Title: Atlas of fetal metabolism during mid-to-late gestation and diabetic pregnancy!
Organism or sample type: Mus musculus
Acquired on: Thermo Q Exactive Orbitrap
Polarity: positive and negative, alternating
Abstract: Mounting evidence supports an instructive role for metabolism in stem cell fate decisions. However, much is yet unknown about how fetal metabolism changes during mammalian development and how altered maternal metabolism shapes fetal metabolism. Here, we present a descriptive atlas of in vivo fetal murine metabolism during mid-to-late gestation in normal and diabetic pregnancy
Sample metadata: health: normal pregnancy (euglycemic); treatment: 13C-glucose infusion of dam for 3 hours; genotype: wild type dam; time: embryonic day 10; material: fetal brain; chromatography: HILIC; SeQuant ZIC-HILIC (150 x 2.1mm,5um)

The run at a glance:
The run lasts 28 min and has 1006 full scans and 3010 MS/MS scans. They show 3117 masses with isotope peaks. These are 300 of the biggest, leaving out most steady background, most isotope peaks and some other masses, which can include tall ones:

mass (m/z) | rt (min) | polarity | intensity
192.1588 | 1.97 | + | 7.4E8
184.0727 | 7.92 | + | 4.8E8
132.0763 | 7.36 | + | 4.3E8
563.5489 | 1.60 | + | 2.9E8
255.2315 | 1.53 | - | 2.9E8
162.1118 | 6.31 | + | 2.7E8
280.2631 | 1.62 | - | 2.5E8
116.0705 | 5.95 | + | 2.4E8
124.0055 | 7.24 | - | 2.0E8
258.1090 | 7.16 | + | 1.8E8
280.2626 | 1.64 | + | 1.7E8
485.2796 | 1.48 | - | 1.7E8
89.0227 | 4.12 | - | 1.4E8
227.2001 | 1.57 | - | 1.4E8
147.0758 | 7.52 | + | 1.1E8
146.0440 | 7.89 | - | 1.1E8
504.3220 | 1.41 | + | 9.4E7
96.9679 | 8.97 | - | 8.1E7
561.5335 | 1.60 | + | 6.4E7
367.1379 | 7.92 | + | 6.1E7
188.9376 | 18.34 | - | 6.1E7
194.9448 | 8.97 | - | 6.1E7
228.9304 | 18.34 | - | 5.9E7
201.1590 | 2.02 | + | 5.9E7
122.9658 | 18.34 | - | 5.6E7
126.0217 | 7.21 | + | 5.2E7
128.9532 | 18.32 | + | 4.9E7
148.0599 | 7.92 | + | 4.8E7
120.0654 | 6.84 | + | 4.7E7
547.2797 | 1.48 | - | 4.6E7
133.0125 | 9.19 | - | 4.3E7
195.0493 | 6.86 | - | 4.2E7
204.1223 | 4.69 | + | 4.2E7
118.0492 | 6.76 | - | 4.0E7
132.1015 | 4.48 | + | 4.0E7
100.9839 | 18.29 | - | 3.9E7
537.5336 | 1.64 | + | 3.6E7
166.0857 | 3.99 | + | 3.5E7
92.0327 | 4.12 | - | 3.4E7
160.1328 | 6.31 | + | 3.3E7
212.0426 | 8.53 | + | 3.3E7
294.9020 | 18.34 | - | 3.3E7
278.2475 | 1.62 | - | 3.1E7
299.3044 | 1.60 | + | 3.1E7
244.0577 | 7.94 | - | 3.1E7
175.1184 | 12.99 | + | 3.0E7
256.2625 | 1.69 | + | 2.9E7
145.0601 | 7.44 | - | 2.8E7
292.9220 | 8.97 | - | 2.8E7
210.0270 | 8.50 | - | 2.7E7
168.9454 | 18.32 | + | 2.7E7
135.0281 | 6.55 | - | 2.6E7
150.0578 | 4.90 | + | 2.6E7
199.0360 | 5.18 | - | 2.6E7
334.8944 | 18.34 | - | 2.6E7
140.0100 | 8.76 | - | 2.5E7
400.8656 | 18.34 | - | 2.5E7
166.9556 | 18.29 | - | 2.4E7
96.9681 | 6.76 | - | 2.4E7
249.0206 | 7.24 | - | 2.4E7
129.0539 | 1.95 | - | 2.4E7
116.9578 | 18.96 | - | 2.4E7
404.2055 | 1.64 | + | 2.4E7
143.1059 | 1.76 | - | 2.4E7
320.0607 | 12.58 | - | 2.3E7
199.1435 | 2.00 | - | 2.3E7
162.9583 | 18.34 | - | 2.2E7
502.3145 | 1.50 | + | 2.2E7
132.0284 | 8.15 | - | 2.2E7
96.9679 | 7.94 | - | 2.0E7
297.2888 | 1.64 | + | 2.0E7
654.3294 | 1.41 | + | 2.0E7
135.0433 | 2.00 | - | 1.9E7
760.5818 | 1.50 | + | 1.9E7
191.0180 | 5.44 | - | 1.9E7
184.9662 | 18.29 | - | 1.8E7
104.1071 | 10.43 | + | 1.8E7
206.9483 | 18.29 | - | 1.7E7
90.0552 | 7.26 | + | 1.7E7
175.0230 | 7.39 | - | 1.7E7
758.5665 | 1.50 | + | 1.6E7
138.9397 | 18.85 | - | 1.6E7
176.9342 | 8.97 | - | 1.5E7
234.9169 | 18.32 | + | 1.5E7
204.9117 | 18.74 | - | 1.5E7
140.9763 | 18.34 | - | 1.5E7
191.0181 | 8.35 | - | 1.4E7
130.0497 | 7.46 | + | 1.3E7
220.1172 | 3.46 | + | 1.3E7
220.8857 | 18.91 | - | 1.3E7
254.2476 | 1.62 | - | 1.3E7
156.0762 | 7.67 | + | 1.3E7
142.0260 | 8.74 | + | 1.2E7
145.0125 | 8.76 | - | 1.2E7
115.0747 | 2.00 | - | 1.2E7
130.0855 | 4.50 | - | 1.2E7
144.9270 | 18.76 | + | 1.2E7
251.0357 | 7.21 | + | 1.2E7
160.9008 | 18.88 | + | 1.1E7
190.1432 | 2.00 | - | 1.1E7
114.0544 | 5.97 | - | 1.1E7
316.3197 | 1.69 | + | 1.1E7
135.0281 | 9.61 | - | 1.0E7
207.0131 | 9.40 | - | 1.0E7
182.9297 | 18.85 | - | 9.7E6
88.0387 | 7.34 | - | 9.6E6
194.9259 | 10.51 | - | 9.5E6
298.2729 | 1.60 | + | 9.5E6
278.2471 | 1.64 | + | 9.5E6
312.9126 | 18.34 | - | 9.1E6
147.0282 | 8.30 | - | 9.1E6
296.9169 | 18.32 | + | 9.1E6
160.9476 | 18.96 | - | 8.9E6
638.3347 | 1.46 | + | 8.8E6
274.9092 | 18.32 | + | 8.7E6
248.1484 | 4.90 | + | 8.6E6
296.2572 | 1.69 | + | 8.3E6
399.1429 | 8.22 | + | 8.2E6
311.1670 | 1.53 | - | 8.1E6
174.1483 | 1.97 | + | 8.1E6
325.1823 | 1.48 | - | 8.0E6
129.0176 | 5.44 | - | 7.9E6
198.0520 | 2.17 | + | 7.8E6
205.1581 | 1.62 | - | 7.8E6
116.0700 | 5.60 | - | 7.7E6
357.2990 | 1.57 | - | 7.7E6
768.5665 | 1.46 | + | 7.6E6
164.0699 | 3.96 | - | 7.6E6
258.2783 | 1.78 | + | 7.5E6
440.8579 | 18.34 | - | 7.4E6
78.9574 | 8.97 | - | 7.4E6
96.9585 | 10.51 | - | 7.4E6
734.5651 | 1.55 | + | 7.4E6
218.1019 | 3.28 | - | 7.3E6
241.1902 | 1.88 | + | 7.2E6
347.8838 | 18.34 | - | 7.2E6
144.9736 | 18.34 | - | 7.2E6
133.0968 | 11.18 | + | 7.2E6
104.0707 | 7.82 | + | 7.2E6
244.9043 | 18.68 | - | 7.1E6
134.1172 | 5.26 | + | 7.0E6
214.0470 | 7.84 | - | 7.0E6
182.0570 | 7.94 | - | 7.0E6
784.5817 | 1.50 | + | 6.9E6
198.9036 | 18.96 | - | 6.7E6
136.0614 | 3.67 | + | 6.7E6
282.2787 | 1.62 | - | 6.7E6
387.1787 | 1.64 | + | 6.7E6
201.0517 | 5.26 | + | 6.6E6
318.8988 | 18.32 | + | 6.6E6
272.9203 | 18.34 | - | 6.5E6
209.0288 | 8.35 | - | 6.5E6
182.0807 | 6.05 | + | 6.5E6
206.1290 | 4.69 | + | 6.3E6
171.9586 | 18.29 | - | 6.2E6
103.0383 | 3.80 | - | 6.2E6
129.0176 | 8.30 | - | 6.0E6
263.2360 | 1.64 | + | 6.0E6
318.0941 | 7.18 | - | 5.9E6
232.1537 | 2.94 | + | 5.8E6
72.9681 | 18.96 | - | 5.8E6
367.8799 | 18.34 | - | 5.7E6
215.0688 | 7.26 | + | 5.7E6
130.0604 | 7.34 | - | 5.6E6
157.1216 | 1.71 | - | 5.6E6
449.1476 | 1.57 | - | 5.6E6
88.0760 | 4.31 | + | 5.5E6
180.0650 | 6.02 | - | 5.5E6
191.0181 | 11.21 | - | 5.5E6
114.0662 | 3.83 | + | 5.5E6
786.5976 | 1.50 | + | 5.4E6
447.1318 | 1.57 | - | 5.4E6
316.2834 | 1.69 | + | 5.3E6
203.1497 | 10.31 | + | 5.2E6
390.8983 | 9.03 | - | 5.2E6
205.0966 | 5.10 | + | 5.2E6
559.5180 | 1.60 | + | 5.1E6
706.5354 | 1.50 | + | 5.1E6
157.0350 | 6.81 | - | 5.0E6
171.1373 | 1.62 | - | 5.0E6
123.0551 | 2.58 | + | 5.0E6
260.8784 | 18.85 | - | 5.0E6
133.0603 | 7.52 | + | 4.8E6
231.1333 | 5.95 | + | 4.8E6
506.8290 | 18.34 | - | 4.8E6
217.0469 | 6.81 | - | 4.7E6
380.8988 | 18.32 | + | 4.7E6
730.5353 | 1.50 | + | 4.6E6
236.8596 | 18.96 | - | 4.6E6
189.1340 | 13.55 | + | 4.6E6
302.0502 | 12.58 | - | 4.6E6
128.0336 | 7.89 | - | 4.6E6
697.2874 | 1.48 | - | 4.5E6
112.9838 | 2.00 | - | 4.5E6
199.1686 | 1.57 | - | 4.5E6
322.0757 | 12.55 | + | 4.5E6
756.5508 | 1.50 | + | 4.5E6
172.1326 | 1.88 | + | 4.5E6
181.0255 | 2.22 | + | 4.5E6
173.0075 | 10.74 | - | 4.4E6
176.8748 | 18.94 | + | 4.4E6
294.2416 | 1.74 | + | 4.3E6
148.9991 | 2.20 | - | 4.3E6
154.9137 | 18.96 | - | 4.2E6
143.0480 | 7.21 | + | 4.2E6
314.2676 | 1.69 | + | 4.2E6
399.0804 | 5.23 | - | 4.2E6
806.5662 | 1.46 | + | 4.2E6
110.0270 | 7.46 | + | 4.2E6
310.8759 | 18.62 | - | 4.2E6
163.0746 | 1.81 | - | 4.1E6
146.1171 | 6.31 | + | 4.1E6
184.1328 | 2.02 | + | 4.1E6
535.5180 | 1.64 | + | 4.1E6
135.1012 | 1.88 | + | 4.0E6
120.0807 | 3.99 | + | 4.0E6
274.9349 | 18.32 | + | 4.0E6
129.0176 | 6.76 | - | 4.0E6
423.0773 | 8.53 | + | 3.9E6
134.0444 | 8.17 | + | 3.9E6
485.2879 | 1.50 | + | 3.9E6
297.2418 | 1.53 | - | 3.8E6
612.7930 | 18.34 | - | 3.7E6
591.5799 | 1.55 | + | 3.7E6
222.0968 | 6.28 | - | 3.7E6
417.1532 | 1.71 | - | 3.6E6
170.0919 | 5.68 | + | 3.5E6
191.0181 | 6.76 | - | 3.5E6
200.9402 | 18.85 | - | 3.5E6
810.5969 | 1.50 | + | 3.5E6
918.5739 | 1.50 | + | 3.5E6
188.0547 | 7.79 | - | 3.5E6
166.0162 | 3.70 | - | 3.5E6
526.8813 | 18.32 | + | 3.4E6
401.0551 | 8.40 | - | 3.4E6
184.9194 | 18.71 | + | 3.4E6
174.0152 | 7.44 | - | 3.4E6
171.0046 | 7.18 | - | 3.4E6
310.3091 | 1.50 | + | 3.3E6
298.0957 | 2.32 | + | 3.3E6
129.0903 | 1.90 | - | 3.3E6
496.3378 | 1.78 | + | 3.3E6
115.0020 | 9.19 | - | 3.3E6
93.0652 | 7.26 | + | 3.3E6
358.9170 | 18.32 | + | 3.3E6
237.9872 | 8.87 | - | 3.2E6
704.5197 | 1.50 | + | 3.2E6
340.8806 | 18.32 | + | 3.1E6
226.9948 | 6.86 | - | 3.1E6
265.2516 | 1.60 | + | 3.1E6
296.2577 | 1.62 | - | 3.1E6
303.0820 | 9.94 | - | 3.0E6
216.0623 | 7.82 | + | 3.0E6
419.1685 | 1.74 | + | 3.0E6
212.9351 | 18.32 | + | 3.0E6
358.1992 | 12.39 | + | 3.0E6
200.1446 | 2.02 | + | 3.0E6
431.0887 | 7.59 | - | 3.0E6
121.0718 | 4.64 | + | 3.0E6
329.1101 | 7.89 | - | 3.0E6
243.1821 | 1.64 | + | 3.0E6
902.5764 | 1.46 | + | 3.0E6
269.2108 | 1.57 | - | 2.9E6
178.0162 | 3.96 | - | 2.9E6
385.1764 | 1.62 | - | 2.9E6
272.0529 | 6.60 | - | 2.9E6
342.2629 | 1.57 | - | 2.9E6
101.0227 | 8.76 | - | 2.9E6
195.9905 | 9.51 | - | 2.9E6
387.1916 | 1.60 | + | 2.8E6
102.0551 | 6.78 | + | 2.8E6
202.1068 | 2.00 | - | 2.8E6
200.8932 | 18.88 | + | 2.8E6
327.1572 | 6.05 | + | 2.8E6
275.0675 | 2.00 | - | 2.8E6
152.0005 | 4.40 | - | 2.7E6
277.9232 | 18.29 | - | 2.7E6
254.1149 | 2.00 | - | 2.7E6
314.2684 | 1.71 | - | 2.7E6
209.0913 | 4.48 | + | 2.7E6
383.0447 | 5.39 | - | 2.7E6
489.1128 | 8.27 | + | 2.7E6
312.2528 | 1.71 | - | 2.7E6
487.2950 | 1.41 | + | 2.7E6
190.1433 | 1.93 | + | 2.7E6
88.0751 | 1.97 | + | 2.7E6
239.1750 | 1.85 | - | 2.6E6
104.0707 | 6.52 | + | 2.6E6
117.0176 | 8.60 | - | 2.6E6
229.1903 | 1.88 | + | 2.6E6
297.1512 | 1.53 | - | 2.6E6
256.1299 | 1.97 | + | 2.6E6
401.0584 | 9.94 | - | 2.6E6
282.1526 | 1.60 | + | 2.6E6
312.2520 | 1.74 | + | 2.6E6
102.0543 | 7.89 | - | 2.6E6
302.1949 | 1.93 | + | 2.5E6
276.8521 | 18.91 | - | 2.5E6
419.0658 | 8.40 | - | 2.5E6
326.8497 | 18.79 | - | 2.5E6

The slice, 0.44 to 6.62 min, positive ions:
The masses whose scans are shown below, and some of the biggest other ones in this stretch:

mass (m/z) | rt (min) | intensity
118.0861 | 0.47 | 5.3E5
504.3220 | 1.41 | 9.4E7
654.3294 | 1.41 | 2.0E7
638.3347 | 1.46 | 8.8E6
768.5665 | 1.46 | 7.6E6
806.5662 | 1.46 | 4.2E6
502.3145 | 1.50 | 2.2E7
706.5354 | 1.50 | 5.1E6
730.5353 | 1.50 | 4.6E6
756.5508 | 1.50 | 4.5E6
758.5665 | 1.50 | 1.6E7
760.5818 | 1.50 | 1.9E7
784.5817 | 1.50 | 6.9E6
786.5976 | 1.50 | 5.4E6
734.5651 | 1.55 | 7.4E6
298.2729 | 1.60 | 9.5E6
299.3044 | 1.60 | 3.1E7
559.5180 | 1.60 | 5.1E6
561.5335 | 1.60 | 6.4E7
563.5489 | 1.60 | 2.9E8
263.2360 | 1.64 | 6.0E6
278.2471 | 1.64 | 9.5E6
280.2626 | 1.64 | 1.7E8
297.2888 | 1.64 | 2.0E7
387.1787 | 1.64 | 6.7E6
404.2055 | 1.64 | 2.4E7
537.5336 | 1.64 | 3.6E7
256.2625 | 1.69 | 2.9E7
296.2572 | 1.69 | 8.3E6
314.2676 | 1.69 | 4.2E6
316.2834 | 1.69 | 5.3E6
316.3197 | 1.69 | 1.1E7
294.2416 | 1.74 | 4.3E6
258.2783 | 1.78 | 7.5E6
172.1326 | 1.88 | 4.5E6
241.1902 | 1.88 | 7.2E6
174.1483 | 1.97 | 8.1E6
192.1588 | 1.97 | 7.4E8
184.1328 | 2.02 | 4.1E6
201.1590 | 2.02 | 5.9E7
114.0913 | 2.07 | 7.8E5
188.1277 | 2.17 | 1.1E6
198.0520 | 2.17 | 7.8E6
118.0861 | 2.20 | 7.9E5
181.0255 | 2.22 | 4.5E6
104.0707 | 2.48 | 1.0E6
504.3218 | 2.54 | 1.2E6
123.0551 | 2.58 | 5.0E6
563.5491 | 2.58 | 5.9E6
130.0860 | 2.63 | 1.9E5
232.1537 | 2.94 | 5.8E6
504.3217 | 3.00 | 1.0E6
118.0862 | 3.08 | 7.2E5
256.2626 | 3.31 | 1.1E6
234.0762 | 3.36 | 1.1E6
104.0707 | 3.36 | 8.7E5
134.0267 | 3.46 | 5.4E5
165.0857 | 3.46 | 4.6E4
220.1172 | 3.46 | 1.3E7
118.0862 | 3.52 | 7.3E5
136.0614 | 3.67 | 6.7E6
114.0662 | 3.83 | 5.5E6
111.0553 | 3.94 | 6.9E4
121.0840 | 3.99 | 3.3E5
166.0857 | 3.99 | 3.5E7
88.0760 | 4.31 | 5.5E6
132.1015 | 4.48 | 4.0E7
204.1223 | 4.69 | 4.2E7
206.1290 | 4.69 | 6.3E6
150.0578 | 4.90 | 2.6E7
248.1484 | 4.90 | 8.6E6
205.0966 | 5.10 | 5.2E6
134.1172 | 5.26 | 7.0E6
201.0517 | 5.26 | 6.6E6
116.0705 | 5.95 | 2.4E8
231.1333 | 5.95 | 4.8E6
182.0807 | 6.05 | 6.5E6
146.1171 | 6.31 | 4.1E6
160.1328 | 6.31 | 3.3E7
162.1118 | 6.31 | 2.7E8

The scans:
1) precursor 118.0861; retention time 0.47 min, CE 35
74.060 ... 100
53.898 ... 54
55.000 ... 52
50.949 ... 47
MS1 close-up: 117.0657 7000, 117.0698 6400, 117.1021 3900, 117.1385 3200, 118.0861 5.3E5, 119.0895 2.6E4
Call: The ion is C5H12NO2+. Much of the strong signal is not assigned to this ion.

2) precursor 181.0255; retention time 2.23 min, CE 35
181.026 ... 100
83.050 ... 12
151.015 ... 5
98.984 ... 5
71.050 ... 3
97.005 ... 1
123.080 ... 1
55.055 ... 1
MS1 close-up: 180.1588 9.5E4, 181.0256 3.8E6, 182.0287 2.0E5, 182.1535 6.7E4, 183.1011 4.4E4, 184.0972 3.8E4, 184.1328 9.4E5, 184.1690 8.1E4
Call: Ion C5H10O5P+, likely [M+H]+ of C5H9O5P; structure open.
Structure candidates for C5H9O5P [M+H]+, most likely first: O=P12OCC(CO)(CO1)CO2 (0.31); O=P1(O)OCC2(COC2)CO1 (in silico) (0.06); none of these (0.63)
Assigned peaks: 55.055: C4H7+; 71.050: C4H7O+; 83.050: C5H7O+; 97.005: CH6O3P+; 98.984: H4O4P+; 151.015: C4H8O4P+; 181.026: C5H10O5P+ precursor

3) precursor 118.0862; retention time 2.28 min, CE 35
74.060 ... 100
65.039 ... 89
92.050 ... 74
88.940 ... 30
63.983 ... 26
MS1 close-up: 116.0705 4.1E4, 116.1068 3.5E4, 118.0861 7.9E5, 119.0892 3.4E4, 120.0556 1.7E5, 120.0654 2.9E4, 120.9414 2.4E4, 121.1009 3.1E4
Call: Best ion formula, uncertain: C5H12NO2+.
Assigned peaks: 65.039: C5H5+; 74.060: C3H8NO+

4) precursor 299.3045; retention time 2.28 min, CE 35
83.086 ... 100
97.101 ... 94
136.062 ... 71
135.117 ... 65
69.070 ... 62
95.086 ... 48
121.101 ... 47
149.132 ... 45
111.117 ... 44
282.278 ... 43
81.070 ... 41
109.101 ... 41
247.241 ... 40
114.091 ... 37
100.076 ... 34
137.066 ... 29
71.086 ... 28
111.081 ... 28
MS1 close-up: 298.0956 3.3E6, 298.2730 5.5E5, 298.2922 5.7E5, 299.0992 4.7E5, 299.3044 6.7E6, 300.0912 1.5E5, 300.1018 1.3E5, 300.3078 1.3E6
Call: Best ion formula, uncertain: C18H39N2O+.
Structure candidates for C18H38N2O [M+H]+, most likely first: 12-aminooctadecanamide, CCCCCCC(N)CCCCCCCCCCC(N)=O (0.15); none of these (0.85)
Assigned peaks: 69.070: C5H9+; 71.086: C5H11+; 81.070: C6H9+; 83.086: C6H11+; 95.086: C7H11+; 97.101: C7H13+; 100.076: C5H10NO+; 109.101: C8H13+; 111.081: C7H11O+; 111.117: C8H15+; 114.091: C6H12NO+; 121.101: C9H13+; 135.117: C10H15+; 149.132: C11H17+; 282.278: C18H36NO+

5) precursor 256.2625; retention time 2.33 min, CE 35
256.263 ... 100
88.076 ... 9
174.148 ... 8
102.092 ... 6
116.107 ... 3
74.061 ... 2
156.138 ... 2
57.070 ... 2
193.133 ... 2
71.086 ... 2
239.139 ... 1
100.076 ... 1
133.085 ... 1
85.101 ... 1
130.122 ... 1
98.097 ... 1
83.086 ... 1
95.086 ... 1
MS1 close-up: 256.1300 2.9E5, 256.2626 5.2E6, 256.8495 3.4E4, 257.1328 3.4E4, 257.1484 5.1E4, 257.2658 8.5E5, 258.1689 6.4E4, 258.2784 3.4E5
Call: Likely Palmitamide, CCCCCCCCCCCCCCCC(N)=O or a close isomer (C16H33NO, [M+H]+). Class: Fatty Acyls.
Assigned peaks: 57.070: C4H9+; 71.086: C5H11+; 74.061: C3H8NO+; 83.086: C6H11+; 85.101: C6H13+; 88.076: C4H10NO+; 95.086: C7H11+; 98.097: C6H12N+; 100.076: C5H10NO+; 102.092: C5H12NO+; 116.107: C6H14NO+; 130.122: C7H16NO+; 156.138: C9H18NO+; 256.263: C16H34NO+ precursor

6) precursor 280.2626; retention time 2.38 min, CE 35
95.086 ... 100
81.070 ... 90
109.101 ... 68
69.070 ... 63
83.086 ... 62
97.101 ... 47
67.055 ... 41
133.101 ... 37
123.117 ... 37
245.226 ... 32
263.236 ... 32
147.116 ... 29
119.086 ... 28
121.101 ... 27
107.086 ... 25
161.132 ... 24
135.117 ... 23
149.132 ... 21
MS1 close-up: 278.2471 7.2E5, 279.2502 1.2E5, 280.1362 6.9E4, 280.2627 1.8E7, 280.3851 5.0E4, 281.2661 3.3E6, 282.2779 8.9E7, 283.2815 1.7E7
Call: A weak lead: FA 18:2 amide, C18H33NO, [M+H]+.
Assigned peaks: 67.055: C5H7+; 69.070: C5H9+; 81.070: C6H9+; 83.086: C6H11+; 95.086: C7H11+; 97.101: C7H13+; 107.086: C8H11+; 109.101: C8H13+; 119.086: C9H11+; 121.101: C9H13+; 123.117: C9H15+; 133.101: C10H13+; 135.117: C10H15+; 147.116: C11H15+; 149.132: C11H17+; 245.226: C18H29+; 263.236: C18H31O+

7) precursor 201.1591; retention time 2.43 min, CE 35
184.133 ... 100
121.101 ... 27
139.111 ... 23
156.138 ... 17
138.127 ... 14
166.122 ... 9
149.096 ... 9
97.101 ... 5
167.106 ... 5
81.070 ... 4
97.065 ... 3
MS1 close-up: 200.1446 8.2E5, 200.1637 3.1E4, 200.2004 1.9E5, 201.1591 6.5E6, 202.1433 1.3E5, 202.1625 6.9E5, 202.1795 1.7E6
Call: [M+H]+ of C10H20N2O2; best candidate, uncertain: decanediamide, NC(=O)CCCCCCCCC(N)=O. Class: Fatty Acyls.
Structure candidates for C10H20N2O2 [M+H]+, most likely first: decanediamide, NC(=O)CCCCCCCCC(N)=O (0.63); 2-methylnonanediamide, CC(CCCCCCC(N)=O)C(N)=O (0.03); none of these (0.34)
Assigned peaks: 81.070: C6H9+; 97.101: C7H13+; 121.101: C9H13+; 138.127: C9H16N+; 139.111: C9H15O+; 156.138: C9H18NO+; 166.122: C10H16NO+; 184.133: C10H18NO2+

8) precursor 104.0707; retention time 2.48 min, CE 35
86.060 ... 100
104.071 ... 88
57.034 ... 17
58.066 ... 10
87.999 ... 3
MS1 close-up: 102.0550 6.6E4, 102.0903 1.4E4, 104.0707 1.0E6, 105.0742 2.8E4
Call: [M+H]+ of C4H9NO2; a weak lead is 3-aminoisobutanoic acid, CC(CN)C(=O)O or something close to it.
Structure candidates for C4H9NO2 [M+H]+, most likely first: 3-aminoisobutanoic acid, CC(CN)C(=O)O (0.40); none of these (0.60)
Assigned peaks: 57.034: C3H5O+; 58.066: C3H8N+; 86.060: C4H8NO+; 104.071: C4H10NO2+ precursor

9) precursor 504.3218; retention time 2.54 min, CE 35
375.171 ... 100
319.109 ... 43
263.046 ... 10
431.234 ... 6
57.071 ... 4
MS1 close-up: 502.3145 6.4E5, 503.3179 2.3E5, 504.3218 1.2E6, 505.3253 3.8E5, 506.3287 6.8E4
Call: [M+NH4]+ of C29H43O4P; best candidate, uncertain: CC(C)(C)c1cc2c(c(C(C)(C)C)c1)OP(=O)(O)Oc1c(cc(C(C)(C)C)cc1C(C)(C)C)C2.
Structure candidates for C29H43O4P [M+NH4]+, most likely first: CC(C)(C)c1cc2c(c(C(C)(C)C)c1)OP(=O)(O)Oc1c(cc(C(C)(C)C)cc1C(C)(C)C)C2 (0.61); none of these (0.39)
Assigned peaks: 57.071: C4H9+; 263.046: C13H12O4P+; 319.109: C17H20O4P+; 375.171: C21H28O4P+; 431.234: C25H36O4P+

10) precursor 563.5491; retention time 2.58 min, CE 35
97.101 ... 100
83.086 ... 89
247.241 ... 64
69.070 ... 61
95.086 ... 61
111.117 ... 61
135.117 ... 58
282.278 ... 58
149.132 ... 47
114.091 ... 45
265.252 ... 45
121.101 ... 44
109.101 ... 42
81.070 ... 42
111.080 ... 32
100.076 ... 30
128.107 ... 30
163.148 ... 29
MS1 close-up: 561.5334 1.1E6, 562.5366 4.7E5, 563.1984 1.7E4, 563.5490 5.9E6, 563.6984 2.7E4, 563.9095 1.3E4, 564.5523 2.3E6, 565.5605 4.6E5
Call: The ion is C36H71N2O2+. A better scan would help confirm this.
Assigned peaks: 69.070: C5H9+; 81.070: C6H9+; 83.086: C6H11+; 95.086: C7H11+; 97.101: C7H13+; 100.076: C5H10NO+; 109.101: C8H13+; 111.080: C7H11O+; 111.117: C8H15+; 114.091: C6H12NO+; 121.101: C9H13+; 128.107: C7H14NO+; 135.117: C10H15+; 149.132: C11H17+; 163.148: C12H19+; 247.241: C18H31+; 265.252: C18H33O+; 282.278: C18H36NO+

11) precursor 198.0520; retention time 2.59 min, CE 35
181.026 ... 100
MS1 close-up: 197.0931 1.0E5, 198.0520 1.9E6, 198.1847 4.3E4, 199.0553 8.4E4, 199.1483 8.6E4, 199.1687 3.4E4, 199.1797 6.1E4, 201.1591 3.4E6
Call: This mass peaks at the same time as that of scan 2, and the two masses fit one molecule, C5H9O5P, as [M+H]+ there and [M+NH4]+ here. So this ion is probably C5H13NO5P+.
Assigned peaks: 181.026: C5H10O5P+

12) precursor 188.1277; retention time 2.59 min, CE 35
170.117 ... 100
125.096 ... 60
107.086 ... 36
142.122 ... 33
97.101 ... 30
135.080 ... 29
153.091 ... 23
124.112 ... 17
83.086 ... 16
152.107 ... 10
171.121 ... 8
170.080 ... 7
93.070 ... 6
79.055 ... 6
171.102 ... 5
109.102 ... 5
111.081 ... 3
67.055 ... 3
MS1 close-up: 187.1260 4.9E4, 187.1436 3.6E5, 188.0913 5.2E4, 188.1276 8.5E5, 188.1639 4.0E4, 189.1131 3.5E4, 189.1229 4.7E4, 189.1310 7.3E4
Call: [M+H]+ of C9H17NO3; best candidate, uncertain: 9-amino-9-oxononanoic acid, NC(=O)CCCCCCCC(=O)O. Class: Fatty Acyls.
Structure candidates for C9H17NO3 [M+H]+, most likely first: 9-amino-9-oxononanoic acid, NC(=O)CCCCCCCC(=O)O (0.53); 8-amino-7-oxononanoic acid, CC(N)C(=O)CCCCCC(=O)O (0.07); 8-amino-2-methyl-8-oxooctanoic acid, CC(CCCCCC(N)=O)C(=O)O (0.05); none of these (0.35)
Assigned peaks: 79.055: C6H7+; 83.086: C6H11+; 93.070: C7H9+; 97.101: C7H13+; 107.086: C8H11+; 109.102: C8H13+; 124.112: C8H14N+; 125.096: C8H13O+; 135.080: C9H11O+; 142.122: C8H16NO+; 152.107: C9H14NO+; 153.091: C9H13O2+; 170.117: C9H16NO2+; 171.102: C9H15O3+

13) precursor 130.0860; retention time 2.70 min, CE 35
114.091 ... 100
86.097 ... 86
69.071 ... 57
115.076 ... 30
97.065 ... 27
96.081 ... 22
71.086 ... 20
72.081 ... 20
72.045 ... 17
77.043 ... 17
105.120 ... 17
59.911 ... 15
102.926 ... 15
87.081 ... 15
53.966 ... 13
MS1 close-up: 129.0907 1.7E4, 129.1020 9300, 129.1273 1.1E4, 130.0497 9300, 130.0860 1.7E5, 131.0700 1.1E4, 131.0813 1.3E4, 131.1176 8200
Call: Best ion formula, uncertain: C6H12NO2+.

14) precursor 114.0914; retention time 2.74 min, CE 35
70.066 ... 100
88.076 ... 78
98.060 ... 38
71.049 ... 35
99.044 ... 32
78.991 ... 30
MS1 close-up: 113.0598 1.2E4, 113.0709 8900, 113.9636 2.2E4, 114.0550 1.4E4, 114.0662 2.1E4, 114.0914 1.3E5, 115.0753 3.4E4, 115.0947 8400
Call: Ion C6H12NO+, likely [M+H]+ of C6H11NO; structure open.
Assigned peaks: 70.066: C4H8N+; 71.049: C4H7O+; 88.076: C4H10NO+; 98.060: C5H8NO+

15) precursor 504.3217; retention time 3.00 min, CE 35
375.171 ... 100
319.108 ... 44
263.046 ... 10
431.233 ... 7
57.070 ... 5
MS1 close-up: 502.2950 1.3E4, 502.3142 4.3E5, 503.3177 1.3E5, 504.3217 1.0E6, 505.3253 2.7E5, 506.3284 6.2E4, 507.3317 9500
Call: [M+NH4]+ of C29H43O4P; best candidate, uncertain: CC(C)(C)c1cc2c(c(C(C)(C)C)c1)OP(=O)(O)Oc1c(cc(C(C)(C)C)cc1C(C)(C)C)C2.
Structure candidates for C29H43O4P [M+NH4]+, most likely first: CC(C)(C)c1cc2c(c(C(C)(C)C)c1)OP(=O)(O)Oc1c(cc(C(C)(C)C)cc1C(C)(C)C)C2 (0.62); none of these (0.38)
Assigned peaks: 57.070: C4H9+; 263.046: C13H12O4P+; 319.108: C17H20O4P+; 375.171: C21H28O4P+; 431.233: C25H36O4P+

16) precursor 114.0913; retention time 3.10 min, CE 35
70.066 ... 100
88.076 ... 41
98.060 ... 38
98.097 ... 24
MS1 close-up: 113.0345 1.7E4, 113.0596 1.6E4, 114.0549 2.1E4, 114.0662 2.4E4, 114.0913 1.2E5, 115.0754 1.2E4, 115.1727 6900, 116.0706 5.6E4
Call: Ion C6H12NO+, likely [M+H]+ of C6H11NO; structure open.
Structure candidates for C6H13NO2 [M+H-H2O]+, most likely first: 4-(2-Hydroxyethyl)morpholine, OCCN1CCOCC1 (0.10); none of these (0.90)
Assigned peaks: 70.066: C4H8N+; 88.076: C4H10NO+; 98.060: C5H8NO+

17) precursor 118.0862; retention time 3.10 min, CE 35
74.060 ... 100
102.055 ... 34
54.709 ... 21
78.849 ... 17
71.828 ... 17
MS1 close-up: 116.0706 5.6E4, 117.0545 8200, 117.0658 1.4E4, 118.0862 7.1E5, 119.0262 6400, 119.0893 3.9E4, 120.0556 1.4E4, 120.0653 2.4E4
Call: The ion is C5H12NO2+.
Assigned peaks: 74.060: C3H8NO+; 102.055: C4H8NO2+

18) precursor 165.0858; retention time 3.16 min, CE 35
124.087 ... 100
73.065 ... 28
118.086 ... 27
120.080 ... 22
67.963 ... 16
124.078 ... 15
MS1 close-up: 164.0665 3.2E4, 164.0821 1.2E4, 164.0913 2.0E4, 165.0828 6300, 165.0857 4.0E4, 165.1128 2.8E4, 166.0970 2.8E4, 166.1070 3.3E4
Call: Small ions: 118.086 C5H12NO2+. The spectrum may be mixed.

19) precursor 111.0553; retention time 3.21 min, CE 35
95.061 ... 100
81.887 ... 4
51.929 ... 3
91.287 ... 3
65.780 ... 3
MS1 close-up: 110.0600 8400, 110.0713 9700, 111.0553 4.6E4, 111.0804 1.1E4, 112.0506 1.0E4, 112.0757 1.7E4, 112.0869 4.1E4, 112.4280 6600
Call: The ion is C5H7N2O+. A better scan would help confirm this.

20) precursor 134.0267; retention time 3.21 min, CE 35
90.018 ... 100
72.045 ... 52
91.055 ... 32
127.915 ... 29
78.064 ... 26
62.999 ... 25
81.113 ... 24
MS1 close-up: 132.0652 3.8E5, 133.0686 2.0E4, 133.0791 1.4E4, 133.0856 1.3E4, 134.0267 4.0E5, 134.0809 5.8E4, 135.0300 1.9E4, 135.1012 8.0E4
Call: Best ion formula, uncertain: C4H8NO2S+. A better scan would help confirm this. Much of the strong signal is not assigned to this ion.

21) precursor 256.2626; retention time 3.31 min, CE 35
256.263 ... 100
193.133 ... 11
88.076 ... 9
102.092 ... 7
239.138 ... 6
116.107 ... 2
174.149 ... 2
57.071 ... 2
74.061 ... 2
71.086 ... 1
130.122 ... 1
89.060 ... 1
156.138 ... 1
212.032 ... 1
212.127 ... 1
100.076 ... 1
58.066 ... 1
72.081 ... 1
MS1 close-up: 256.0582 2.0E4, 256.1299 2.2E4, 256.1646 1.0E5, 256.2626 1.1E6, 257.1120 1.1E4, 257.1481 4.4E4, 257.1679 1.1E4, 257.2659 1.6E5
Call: Likely Palmitamide, CCCCCCCCCCCCCCCC(N)=O or a close isomer (C16H33NO, [M+H]+). Class: Fatty Acyls.
Assigned peaks: 57.071: C4H9+; 58.066: C3H8N+; 71.086: C5H11+; 72.081: C4H10N+; 74.061: C3H8NO+; 88.076: C4H10NO+; 100.076: C5H10NO+; 102.092: C5H12NO+; 116.107: C6H14NO+; 130.122: C7H16NO+; 156.138: C9H18NO+; 256.263: C16H34NO+ precursor

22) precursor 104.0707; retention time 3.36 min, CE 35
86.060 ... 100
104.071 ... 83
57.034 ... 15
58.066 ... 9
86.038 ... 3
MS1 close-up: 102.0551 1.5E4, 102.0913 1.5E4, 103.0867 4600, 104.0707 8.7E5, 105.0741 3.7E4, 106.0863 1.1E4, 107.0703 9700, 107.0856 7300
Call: [M+H]+ of C4H9NO2; a weak lead is 3-aminoisobutanoic acid, CC(CN)C(=O)O or something close to it.
Structure candidates for C4H9NO2 [M+H]+, most likely first: 3-aminoisobutanoic acid, CC(CN)C(=O)O (0.40); none of these (0.60)
Assigned peaks: 57.034: C3H5O+; 58.066: C3H8N+; 86.060: C4H8NO+; 104.071: C4H10NO2+ precursor

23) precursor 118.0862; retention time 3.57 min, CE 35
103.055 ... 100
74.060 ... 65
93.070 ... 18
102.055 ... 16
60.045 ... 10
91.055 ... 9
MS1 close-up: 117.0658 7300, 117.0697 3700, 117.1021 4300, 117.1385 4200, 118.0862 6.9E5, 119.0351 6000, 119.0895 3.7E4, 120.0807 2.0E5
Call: The ion is C5H12NO2+. Much of the strong signal is not assigned to this ion.

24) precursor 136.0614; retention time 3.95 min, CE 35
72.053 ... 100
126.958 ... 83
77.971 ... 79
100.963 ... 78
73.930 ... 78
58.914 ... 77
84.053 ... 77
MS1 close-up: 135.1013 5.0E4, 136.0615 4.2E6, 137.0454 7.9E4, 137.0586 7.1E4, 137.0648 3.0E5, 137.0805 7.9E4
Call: Best ion formula, uncertain: C5H6N5+. Much of the strong signal is not assigned to this ion.

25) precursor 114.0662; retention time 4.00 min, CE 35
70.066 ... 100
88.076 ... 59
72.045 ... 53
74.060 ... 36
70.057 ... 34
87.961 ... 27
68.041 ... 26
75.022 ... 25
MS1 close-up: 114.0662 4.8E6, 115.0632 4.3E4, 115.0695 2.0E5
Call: Ion C4H8N3O+, likely [M+H]+ of C4H7N3O; structure open.

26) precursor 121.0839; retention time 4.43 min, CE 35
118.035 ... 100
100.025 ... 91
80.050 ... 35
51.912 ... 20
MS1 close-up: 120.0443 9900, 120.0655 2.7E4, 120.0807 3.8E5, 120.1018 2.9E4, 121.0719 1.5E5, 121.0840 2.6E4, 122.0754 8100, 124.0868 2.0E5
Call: Best ion formula, uncertain: C8H10N+. The selected precursor is its M+1 isotope peak. The spectrum may be mixed.

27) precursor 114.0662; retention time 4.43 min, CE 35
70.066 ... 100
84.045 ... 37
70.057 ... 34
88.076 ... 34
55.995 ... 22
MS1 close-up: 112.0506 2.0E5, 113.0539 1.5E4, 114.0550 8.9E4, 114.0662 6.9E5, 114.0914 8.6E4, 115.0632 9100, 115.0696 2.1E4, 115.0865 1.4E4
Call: Best ion formula, uncertain: C4H8N3O+. A better scan would help confirm this.

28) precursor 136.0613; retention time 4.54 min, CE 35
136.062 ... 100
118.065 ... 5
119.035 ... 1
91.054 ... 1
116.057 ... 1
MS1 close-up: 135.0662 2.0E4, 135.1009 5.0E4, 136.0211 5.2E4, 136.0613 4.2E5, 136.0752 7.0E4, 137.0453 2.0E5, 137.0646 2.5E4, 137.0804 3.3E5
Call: The ion is C5H6N5+.

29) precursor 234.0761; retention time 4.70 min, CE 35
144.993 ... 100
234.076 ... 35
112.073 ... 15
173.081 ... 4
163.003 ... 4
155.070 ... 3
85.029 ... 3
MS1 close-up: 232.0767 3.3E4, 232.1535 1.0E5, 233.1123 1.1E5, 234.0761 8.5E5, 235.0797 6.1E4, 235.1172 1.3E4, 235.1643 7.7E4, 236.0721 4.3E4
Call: [M+Na]+ of C7H17NO4S; best candidate, uncertain: C[N+](C)(CCO)CCCS(=O)(=O)[O-]. Class: Organic sulfonic acids and derivatives.
Structure candidates for C7H17NO4S [M+Na]+, most likely first: C[N+](C)(CCO)CCCS(=O)(=O)[O-] (0.58); none of these (0.42)
Assigned peaks: 112.073: C4H11NNaO+; 144.993: C3H6NaO3S+; 163.003: C3H8NaO4S+; 234.076: C7H17NNaO4S+ precursor

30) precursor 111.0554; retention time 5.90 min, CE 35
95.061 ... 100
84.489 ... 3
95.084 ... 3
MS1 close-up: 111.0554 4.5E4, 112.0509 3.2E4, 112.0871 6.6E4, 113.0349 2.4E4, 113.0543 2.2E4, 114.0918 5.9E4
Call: Best ion formula, uncertain: C5H7N2O+. A better scan would help confirm this.

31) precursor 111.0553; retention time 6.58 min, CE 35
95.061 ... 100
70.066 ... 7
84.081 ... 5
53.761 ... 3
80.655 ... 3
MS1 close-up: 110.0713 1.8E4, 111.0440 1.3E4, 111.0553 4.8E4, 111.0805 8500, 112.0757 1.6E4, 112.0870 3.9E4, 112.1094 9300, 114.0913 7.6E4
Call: Best ion formula, uncertain: C5H7N2O+. A better scan would help confirm this.

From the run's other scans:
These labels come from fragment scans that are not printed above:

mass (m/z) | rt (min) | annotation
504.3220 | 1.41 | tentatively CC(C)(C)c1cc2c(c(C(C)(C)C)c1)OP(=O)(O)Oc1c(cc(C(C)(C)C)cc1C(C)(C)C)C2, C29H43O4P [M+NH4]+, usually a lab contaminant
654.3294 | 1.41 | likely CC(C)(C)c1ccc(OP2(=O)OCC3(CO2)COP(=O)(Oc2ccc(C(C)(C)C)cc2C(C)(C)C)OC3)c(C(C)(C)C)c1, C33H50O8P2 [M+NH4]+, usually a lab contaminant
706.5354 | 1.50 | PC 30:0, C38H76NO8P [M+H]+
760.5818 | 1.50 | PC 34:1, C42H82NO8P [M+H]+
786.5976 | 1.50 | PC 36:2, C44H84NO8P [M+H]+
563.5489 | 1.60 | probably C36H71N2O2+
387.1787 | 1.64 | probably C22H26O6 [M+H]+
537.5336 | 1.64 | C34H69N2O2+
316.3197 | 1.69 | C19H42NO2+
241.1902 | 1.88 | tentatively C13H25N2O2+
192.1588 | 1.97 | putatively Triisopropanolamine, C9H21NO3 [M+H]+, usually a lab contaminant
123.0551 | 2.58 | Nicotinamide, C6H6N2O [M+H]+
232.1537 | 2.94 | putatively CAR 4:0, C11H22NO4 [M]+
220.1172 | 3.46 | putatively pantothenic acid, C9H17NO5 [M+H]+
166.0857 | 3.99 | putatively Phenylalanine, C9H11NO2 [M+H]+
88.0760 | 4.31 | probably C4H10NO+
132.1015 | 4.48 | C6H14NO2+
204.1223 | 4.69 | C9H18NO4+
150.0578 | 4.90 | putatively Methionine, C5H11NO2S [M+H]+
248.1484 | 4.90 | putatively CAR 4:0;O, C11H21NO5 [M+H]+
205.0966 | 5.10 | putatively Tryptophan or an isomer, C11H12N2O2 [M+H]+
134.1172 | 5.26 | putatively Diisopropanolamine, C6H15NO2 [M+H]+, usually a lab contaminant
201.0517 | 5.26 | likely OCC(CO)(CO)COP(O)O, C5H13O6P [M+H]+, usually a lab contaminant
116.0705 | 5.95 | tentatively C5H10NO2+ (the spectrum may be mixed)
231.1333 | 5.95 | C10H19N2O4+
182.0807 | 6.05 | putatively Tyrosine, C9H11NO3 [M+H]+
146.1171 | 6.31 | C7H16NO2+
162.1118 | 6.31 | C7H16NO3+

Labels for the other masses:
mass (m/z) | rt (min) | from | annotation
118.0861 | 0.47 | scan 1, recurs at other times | probably C5H12NO2+ (the spectrum may be mixed) (perhaps background, or a peak's tail)
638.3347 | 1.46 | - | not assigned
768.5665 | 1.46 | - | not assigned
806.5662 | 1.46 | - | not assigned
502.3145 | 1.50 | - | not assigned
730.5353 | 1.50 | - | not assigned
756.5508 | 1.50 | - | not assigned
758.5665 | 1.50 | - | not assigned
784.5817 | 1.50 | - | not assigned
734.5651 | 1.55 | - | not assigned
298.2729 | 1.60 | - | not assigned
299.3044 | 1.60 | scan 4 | tentatively C18H39N2O+
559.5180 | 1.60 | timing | probably [2M+H]+ of the molecule that gives 280.2626 (tentatively FA 18:2 amide)
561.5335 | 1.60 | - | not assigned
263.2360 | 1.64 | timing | probably [M+H-NH3]+ of the molecule that gives 280.2626 (tentatively FA 18:2 amide)
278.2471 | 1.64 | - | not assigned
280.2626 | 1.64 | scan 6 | tentatively FA 18:2 amide, C18H33NO [M+H]+
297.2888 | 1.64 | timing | probably [M+NH4]+ of the molecule that gives 280.2626 (tentatively FA 18:2 amide)
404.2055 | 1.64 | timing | probably [M+NH4]+ of the molecule that gives 387.1787 (C22H26O6)
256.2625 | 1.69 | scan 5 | likely Palmitamide or an isomer, C16H33NO [M+H]+, usually a lab contaminant
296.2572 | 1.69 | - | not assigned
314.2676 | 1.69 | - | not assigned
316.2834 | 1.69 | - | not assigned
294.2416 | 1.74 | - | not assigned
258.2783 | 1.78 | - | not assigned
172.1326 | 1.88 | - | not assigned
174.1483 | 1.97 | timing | probably [M+H-H2O]+ of the molecule that gives 192.1588 (putatively Triisopropanolamine), usually a lab contaminant
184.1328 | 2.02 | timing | probably [M+H-NH3]+ of the molecule that gives 201.1590 (tentatively decanediamide)
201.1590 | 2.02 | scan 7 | tentatively decanediamide, C10H20N2O2 [M+H]+
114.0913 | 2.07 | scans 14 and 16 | probably C6H11NO [M+H]+
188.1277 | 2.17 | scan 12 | tentatively 9-amino-9-oxononanoic acid, C9H17NO3 [M+H]+
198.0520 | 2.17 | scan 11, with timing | probably [M+NH4]+ of the molecule that gives 181.0255 (C5H9O5P)
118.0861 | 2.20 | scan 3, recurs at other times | tentatively C5H12NO2+ (perhaps background, or a peak's tail)
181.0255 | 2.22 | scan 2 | probably C5H9O5P [M+H]+
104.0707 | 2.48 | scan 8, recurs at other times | tentatively 3-aminoisobutanoic acid or an isomer, C4H9NO2 [M+H]+ (perhaps background, or a peak's tail)
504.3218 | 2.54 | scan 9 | tentatively CC(C)(C)c1cc2c(c(C(C)(C)C)c1)OP(=O)(O)Oc1c(cc(C(C)(C)C)cc1C(C)(C)C)C2, C29H43O4P [M+NH4]+, usually a lab contaminant
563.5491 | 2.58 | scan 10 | probably C36H71N2O2+
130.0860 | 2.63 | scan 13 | tentatively C6H12NO2+
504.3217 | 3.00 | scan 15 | tentatively CC(C)(C)c1cc2c(c(C(C)(C)C)c1)OP(=O)(O)Oc1c(cc(C(C)(C)C)cc1C(C)(C)C)C2, C29H43O4P [M+NH4]+, usually a lab contaminant
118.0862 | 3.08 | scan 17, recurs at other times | C5H12NO2+ (perhaps background, or a peak's tail)
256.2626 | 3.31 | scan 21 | likely Palmitamide or an isomer, C16H33NO [M+H]+, usually a lab contaminant
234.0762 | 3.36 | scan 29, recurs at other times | tentatively C[N+](C)(CCO)CCCS(=O)(=O)[O-], C7H17NO4S [M+Na]+, usually a lab contaminant (perhaps background, or a peak's tail)
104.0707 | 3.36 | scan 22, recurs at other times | tentatively 3-aminoisobutanoic acid or an isomer, C4H9NO2 [M+H]+ (perhaps background, or a peak's tail)
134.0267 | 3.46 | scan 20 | tentatively C4H8NO2S+ (the spectrum may be mixed)
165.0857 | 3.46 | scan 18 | not assigned
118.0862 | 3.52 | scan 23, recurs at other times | probably C5H12NO2+ (the spectrum may be mixed) (perhaps background, or a peak's tail)
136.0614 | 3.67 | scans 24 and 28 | tentatively C5H6N5+ (the spectrum may be mixed)
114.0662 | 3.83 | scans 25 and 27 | probably C4H7N3O [M+H]+
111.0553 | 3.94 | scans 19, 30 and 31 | probably C5H7N2O+
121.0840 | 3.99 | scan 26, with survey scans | probably an isotope peak of 120.0807
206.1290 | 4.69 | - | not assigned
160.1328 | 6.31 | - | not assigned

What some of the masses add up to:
- At 1.64 min, 4 masses probably come from one molecule, tentatively FA 18:2 amide (C18H33NO): 280.2626 [M+H]+, 297.2888 [M+NH4]+, 559.5180 [2M+H]+ and 263.2360 [M+H-NH3]+.
- At 1.64 min, 2 masses probably come from one molecule, C22H26O6: 387.1787 [M+H]+ and 404.2055 [M+NH4]+.
- At 1.97 min, 2 masses probably come from one molecule, putatively Triisopropanolamine (C9H21NO3), usually a lab contaminant: 192.1588 [M+H]+ and 174.1483 [M+H-H2O]+.
- At 2.02 min, 2 masses probably come from one molecule, tentatively decanediamide (C10H20N2O2): 201.1590 [M+H]+ and 184.1328 [M+H-NH3]+.
- At 2.22 min, 2 masses probably come from one molecule, C5H9O5P: 181.0255 [M+H]+ and 198.0520 [M+NH4]+.